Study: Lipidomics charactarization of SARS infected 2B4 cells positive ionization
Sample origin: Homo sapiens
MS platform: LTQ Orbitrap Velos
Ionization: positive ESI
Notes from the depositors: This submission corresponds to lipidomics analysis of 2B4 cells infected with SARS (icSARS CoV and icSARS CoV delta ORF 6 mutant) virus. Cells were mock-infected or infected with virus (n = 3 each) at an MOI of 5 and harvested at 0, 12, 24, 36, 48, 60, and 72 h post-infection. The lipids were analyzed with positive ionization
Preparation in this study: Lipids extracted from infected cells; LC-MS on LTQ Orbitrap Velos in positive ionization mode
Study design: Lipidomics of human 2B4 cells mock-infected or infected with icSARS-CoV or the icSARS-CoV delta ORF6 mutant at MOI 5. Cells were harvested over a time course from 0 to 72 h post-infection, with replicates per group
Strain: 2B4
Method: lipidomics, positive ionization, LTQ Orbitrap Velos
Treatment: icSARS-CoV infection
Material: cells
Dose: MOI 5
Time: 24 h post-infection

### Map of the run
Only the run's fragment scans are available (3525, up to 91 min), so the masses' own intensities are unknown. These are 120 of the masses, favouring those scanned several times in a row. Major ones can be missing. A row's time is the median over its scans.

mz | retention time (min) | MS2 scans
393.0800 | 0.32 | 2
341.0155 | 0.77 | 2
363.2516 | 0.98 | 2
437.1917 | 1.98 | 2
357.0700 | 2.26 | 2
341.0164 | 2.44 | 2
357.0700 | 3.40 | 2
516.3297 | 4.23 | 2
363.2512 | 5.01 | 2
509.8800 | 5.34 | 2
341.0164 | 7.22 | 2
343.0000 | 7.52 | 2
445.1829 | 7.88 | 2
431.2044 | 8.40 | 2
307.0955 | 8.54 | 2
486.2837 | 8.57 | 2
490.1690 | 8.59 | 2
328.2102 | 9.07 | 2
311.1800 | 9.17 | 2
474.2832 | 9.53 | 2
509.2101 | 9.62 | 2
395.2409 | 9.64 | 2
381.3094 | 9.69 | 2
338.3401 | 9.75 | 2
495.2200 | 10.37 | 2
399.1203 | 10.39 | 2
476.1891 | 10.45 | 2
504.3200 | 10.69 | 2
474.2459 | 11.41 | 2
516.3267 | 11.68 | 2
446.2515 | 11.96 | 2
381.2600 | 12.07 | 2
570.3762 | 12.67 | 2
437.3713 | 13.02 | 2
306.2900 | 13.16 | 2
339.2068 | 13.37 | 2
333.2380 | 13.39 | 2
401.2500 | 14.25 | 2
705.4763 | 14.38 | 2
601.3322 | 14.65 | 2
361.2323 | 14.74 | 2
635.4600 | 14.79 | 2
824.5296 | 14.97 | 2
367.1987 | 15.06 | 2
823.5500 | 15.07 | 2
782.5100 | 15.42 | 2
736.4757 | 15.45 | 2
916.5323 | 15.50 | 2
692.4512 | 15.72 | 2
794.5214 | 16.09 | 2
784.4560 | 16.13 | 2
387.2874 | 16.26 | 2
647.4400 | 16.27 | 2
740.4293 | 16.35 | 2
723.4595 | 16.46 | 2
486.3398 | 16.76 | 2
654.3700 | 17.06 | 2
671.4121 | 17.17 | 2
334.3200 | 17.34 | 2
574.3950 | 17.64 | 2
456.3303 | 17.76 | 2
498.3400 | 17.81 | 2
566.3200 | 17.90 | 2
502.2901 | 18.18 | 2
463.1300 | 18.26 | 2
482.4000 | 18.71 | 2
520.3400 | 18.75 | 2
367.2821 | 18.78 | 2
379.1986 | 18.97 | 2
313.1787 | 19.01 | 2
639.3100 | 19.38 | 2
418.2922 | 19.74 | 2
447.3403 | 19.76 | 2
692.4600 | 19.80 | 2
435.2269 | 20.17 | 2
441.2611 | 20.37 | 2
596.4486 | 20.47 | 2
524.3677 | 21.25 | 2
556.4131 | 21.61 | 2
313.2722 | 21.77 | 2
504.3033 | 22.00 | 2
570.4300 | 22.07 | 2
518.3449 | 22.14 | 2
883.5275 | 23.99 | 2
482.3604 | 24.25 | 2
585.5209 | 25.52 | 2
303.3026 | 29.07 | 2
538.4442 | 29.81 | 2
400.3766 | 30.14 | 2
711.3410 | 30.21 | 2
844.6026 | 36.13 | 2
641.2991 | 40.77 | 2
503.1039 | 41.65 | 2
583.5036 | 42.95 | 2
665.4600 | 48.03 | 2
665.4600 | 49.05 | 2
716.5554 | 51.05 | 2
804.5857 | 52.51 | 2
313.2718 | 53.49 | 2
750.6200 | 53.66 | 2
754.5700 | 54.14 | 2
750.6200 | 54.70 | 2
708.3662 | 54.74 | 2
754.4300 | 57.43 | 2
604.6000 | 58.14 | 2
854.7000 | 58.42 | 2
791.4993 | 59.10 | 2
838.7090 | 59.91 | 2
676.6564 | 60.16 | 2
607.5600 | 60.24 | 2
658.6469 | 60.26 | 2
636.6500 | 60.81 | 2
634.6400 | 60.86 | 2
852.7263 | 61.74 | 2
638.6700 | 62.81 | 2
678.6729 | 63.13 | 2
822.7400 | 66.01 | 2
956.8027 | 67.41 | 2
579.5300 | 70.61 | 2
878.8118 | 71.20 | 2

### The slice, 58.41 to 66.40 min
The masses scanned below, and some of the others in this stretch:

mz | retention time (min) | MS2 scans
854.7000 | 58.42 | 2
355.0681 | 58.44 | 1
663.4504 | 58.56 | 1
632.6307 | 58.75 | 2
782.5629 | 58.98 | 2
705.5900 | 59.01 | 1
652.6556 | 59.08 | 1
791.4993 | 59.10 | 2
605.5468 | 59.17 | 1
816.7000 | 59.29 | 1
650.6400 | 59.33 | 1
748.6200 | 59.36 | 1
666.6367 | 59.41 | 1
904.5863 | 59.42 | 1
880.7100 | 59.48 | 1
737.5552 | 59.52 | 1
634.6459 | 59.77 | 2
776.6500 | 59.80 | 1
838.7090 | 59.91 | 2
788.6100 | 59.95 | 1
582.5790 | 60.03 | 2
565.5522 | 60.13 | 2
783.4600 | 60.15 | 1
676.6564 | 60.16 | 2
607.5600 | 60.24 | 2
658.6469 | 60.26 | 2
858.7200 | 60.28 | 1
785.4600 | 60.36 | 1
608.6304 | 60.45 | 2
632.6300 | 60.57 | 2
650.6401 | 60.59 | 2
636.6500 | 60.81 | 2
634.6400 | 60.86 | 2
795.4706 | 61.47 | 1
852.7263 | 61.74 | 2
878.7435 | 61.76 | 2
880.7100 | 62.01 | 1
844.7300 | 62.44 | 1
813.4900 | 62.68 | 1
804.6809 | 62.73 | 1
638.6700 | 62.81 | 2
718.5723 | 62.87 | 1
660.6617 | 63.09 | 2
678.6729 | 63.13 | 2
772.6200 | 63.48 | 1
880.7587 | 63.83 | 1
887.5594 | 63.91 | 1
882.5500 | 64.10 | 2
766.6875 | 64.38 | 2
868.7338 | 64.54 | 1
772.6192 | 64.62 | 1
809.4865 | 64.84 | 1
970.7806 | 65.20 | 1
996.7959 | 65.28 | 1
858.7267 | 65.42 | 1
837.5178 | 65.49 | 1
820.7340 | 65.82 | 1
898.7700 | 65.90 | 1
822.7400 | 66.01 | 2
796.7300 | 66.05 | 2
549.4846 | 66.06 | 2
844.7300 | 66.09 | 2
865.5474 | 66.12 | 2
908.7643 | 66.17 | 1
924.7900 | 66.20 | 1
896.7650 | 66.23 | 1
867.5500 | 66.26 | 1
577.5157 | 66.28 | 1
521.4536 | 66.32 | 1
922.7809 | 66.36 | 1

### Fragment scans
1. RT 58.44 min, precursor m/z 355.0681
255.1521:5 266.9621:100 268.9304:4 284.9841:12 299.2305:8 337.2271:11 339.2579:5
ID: Likely siloxane background ion. A better scan would help confirm this.

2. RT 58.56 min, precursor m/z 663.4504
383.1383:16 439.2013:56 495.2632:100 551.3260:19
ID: Likely Tris(2,4-di-tert-butylphenyl)phosphate, CC(C)(C)c1ccc(OP(=O)(Oc2ccc(C(C)(C)C)cc2C(C)(C)C)Oc2ccc(C(C)(C)C)cc2C(C)(C)C)c(C(C)(C)C)c1 or a close isomer (C42H63O4P, [M+H]+).
Annotated peaks:
- 551.3260 C34H48O4P+
- 495.2632 C30H40O4P+
- 439.2013 C26H32O4P+
- 383.1383 C22H24O4P+
Ranked candidates for C42H63O4P [M+H]+:
- Tris(2,4-di-tert-butylphenyl)phosphate, CC(C)(C)c1ccc(OP(=O)(Oc2ccc(C(C)(C)C)cc2C(C)(C)C)Oc2ccc(C(C)(C)C)cc2C(C)(C)C)c(C(C)(C)C)c1 (43%)
- tris(3,5-ditert-butylphenyl) phosphate, CC(C)(C)c1cc(OP(=O)(Oc2cc(C(C)(C)C)cc(C(C)(C)C)c2)Oc2cc(C(C)(C)C)cc(C(C)(C)C)c2)cc(C(C)(C)C)c1 (3%)
- none of these (54%)

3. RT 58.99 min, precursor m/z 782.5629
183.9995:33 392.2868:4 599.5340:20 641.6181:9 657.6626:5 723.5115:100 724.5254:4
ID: A weak lead: PC 34:1, C42H82NO8P, [M+Na]+. A better scan would help confirm this.
Annotated peaks:
- 599.5340 C38H72NaO3+

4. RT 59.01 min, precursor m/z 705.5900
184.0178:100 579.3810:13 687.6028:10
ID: Tentative composition C39H82N2O6P+. A better scan would help confirm this.

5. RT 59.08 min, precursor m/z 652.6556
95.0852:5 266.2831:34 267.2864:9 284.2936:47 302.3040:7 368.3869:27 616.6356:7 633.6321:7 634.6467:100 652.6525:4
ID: Ion C42H86NO3+, likely [M+H]+ of C42H85NO3; structure open. Likely class: Sphingolipids.
Annotated peaks:
- 652.6525 C42H86NO3+ (precursor)
- 634.6467 C42H84NO2+
- 616.6356 C42H82NO+
- 368.3869 C24H50NO+
- 302.3040 C18H40NO2+
- 284.2936 C18H38NO+
- 266.2831 C18H36N+
- 95.0852 C7H11+

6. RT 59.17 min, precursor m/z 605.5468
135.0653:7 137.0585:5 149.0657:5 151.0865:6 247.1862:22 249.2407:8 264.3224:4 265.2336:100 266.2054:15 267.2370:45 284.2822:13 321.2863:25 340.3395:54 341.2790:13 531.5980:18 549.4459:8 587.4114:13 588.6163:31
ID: The ion is C39H73O4+. A better scan would help confirm this. Some main peaks are unassigned, so the spectrum may be mixed.

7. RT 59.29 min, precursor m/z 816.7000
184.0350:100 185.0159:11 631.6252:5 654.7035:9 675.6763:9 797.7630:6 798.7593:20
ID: Tentative composition C47H96N2O6P+. The selected precursor is its M+1 isotope peak.

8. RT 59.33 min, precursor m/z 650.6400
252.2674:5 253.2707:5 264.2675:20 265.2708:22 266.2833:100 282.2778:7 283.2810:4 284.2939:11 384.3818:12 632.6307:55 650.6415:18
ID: [M+H]+ of Cer 42:1;O2, C42H83NO3.
Annotated peaks:
- 650.6415 C42H84NO3+ (precursor)
- 632.6307 C42H82NO2+
- 384.3818 C24H50NO2+
- 284.2939 C18H38NO+
- 282.2778 C18H36NO+
- 266.2833 C18H36N+
- 264.2675 C18H34N+
- 252.2674 C17H34N+

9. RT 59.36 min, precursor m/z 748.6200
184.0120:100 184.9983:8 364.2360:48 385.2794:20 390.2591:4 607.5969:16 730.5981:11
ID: Tentative composition C42H87NO7P+. A better scan would help confirm this.
Annotated peaks:
- 184.9983 C7H6O4P+

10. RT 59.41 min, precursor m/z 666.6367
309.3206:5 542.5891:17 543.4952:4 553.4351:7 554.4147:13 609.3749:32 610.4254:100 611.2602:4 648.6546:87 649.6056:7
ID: Tentative composition C42H84NO4+. Some main peaks are unassigned, so the spectrum may be mixed.

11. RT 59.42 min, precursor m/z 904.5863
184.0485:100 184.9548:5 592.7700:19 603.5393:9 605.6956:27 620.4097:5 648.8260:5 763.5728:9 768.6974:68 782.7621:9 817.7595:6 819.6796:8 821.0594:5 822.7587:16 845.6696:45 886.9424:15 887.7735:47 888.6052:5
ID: Likely the lipid PI 38:4 (C47H83O13P, [M+NH4]+).

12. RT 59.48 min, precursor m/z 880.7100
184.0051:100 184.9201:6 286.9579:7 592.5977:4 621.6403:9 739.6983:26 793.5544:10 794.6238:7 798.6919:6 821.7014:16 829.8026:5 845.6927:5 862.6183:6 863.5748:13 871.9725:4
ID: Tentative composition C52H99NO7P+.

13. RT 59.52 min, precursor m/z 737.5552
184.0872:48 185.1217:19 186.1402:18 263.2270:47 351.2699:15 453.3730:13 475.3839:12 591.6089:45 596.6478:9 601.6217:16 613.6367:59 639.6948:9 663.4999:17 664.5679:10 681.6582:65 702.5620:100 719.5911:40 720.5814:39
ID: Tentative composition C42H78N2O6P+. A better scan would help confirm this. Some main peaks are unassigned, so the spectrum may be mixed.

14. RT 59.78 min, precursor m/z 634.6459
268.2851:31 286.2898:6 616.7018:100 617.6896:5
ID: Tentative composition C42H84NO2+. A better scan would help confirm this. Some main peaks are unassigned, so the spectrum may be mixed.

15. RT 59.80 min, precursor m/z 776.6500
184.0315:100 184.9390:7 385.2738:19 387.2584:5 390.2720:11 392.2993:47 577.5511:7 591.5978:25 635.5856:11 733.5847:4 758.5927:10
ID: Tentative composition C44H91NO7P+. A better scan would help confirm this.

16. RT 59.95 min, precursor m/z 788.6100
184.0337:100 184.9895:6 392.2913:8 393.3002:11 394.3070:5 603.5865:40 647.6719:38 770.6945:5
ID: Tentative composition C44H87NO8P+. A better scan would help confirm this.

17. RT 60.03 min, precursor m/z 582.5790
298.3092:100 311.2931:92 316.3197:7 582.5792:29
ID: The ion is C37H76NO3+.
Annotated peaks:
- 582.5792 C37H76NO3+ (precursor)
- 316.3197 C19H42NO2+
- 311.2931 C20H39O2+
- 298.3092 C19H40NO+

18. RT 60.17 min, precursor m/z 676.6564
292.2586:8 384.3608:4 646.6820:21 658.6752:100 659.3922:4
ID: Likely inorganic or metal-containing ion.

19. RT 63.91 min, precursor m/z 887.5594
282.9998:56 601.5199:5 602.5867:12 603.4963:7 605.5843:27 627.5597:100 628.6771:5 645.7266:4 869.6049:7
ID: Ion C45H85NaO13P+, likely [M+Na]+ of C45H85O13P; structure open. A better scan would help confirm this.
Annotated peaks:
- 605.5843 C40H77O3+
- 603.4963 C38H67O5+

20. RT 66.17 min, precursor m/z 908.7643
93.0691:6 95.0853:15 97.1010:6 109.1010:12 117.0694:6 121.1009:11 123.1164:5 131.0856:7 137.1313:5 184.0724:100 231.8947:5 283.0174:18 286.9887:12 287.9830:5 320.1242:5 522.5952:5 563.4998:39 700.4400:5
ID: Small ions: 137.1313 C10H17+, 131.0856 C10H11+, 121.1009 C9H13+, 117.0694 C9H9+, 109.1010 C8H13+, 97.1010 C7H13+, 95.0853 C7H11+, 93.0691 C7H9+. No confident formula. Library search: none.

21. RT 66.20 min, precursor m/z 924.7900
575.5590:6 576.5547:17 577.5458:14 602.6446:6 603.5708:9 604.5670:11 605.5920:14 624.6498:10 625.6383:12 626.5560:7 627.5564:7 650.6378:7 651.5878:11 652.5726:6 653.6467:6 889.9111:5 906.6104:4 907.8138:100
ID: Tentative composition C59H104NO6+. The selected precursor is its M+2 isotope peak.

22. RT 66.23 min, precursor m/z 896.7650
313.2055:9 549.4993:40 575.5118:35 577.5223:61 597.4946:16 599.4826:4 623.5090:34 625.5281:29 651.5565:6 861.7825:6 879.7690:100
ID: Tentative composition C57H102NO6+. A better scan would help confirm this.

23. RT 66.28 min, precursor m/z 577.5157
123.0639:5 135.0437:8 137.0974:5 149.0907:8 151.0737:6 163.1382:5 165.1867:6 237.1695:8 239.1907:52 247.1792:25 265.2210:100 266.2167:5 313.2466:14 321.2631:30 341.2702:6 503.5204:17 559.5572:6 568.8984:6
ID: Tentative composition C37H69O4+. A better scan would help confirm this.

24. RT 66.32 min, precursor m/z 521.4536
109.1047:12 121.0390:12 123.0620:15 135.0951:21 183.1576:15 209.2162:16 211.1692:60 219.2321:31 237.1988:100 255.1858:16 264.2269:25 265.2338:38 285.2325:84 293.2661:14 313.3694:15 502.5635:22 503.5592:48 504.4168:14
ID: The ion is C33H61O4+. A better scan would help confirm this. Some main peaks are unassigned, so the spectrum may be mixed.

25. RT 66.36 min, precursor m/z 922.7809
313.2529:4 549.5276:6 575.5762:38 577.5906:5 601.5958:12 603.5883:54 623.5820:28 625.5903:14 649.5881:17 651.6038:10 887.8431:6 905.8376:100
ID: Tentative composition C59H104NO6+.

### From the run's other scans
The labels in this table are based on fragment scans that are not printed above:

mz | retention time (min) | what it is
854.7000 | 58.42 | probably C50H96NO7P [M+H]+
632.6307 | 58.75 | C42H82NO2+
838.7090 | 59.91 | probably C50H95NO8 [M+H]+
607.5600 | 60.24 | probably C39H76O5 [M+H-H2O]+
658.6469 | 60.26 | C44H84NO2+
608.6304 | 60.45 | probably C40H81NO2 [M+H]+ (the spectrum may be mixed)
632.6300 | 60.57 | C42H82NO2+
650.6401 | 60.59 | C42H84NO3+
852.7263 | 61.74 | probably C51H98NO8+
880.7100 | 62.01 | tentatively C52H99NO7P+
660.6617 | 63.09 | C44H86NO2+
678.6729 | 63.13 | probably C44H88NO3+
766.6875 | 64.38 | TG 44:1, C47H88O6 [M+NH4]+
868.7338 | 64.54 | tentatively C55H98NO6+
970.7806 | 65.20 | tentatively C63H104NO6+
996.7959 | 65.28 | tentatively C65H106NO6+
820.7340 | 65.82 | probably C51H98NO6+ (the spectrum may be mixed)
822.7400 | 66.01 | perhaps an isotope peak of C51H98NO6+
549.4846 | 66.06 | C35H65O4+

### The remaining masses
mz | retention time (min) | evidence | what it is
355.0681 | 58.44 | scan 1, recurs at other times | probably a siloxane background ion (perhaps background, or a peak's tail)
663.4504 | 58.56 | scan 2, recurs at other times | likely Tris(2,4-di-tert-butylphenyl)phosphate or an isomer, C42H63O4P [M+H]+, usually a lab contaminant (perhaps background, or a peak's tail)
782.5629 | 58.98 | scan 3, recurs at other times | tentatively PC 34:1, C42H82NO8P [M+Na]+ (perhaps background, or a peak's tail)
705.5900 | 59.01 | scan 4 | tentatively C39H82N2O6P+
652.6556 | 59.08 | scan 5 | probably C42H85NO3 [M+H]+
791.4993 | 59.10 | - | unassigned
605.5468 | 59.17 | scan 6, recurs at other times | probably C39H73O4+ (the spectrum may be mixed) (perhaps background, or a peak's tail)
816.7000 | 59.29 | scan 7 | perhaps an isotope peak of C47H96N2O6P+
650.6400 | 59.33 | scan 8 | Cer 42:1;O2, C42H83NO3 [M+H]+
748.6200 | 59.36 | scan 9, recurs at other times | tentatively C42H87NO7P+ (perhaps background, or a peak's tail)
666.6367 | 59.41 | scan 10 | tentatively C42H84NO4+ (the spectrum may be mixed)
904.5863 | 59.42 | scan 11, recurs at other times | likely PI 38:4, C47H83O13P [M+NH4]+ (perhaps background, or a peak's tail)
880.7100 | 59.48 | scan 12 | tentatively C52H99NO7P+
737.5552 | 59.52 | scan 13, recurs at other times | tentatively C42H78N2O6P+ (the spectrum may be mixed) (perhaps background, or a peak's tail)
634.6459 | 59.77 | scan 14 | tentatively C42H84NO2+ (the spectrum may be mixed)
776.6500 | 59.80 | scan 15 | tentatively C44H91NO7P+
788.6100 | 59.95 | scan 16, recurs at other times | tentatively C44H87NO8P+ (perhaps background, or a peak's tail)
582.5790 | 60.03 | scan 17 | C37H76NO3+
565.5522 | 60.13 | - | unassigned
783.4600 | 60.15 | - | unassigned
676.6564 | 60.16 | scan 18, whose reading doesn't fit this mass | unassigned
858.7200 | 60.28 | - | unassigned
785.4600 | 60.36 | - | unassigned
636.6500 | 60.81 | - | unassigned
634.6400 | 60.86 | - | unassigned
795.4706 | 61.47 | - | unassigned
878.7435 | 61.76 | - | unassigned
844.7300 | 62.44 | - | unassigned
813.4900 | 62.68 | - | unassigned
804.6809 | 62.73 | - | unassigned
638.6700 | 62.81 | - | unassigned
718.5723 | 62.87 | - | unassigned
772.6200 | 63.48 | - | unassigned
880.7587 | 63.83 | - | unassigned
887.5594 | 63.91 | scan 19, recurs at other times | probably C45H85O13P [M+Na]+ (perhaps background, or a peak's tail)
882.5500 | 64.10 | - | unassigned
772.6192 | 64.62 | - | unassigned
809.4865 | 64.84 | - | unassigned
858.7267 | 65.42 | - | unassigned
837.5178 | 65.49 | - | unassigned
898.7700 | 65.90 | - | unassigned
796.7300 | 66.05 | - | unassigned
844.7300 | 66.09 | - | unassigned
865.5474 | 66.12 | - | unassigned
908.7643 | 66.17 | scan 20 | unassigned
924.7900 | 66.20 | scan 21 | perhaps an isotope peak of C59H104NO6+
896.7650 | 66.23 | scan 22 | tentatively C57H102NO6+
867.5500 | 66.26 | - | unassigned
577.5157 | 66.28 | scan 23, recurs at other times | tentatively C37H69O4+ (perhaps background, or a peak's tail)
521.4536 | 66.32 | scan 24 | probably C33H61O4+ (the spectrum may be mixed)
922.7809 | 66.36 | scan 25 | tentatively C59H104NO6+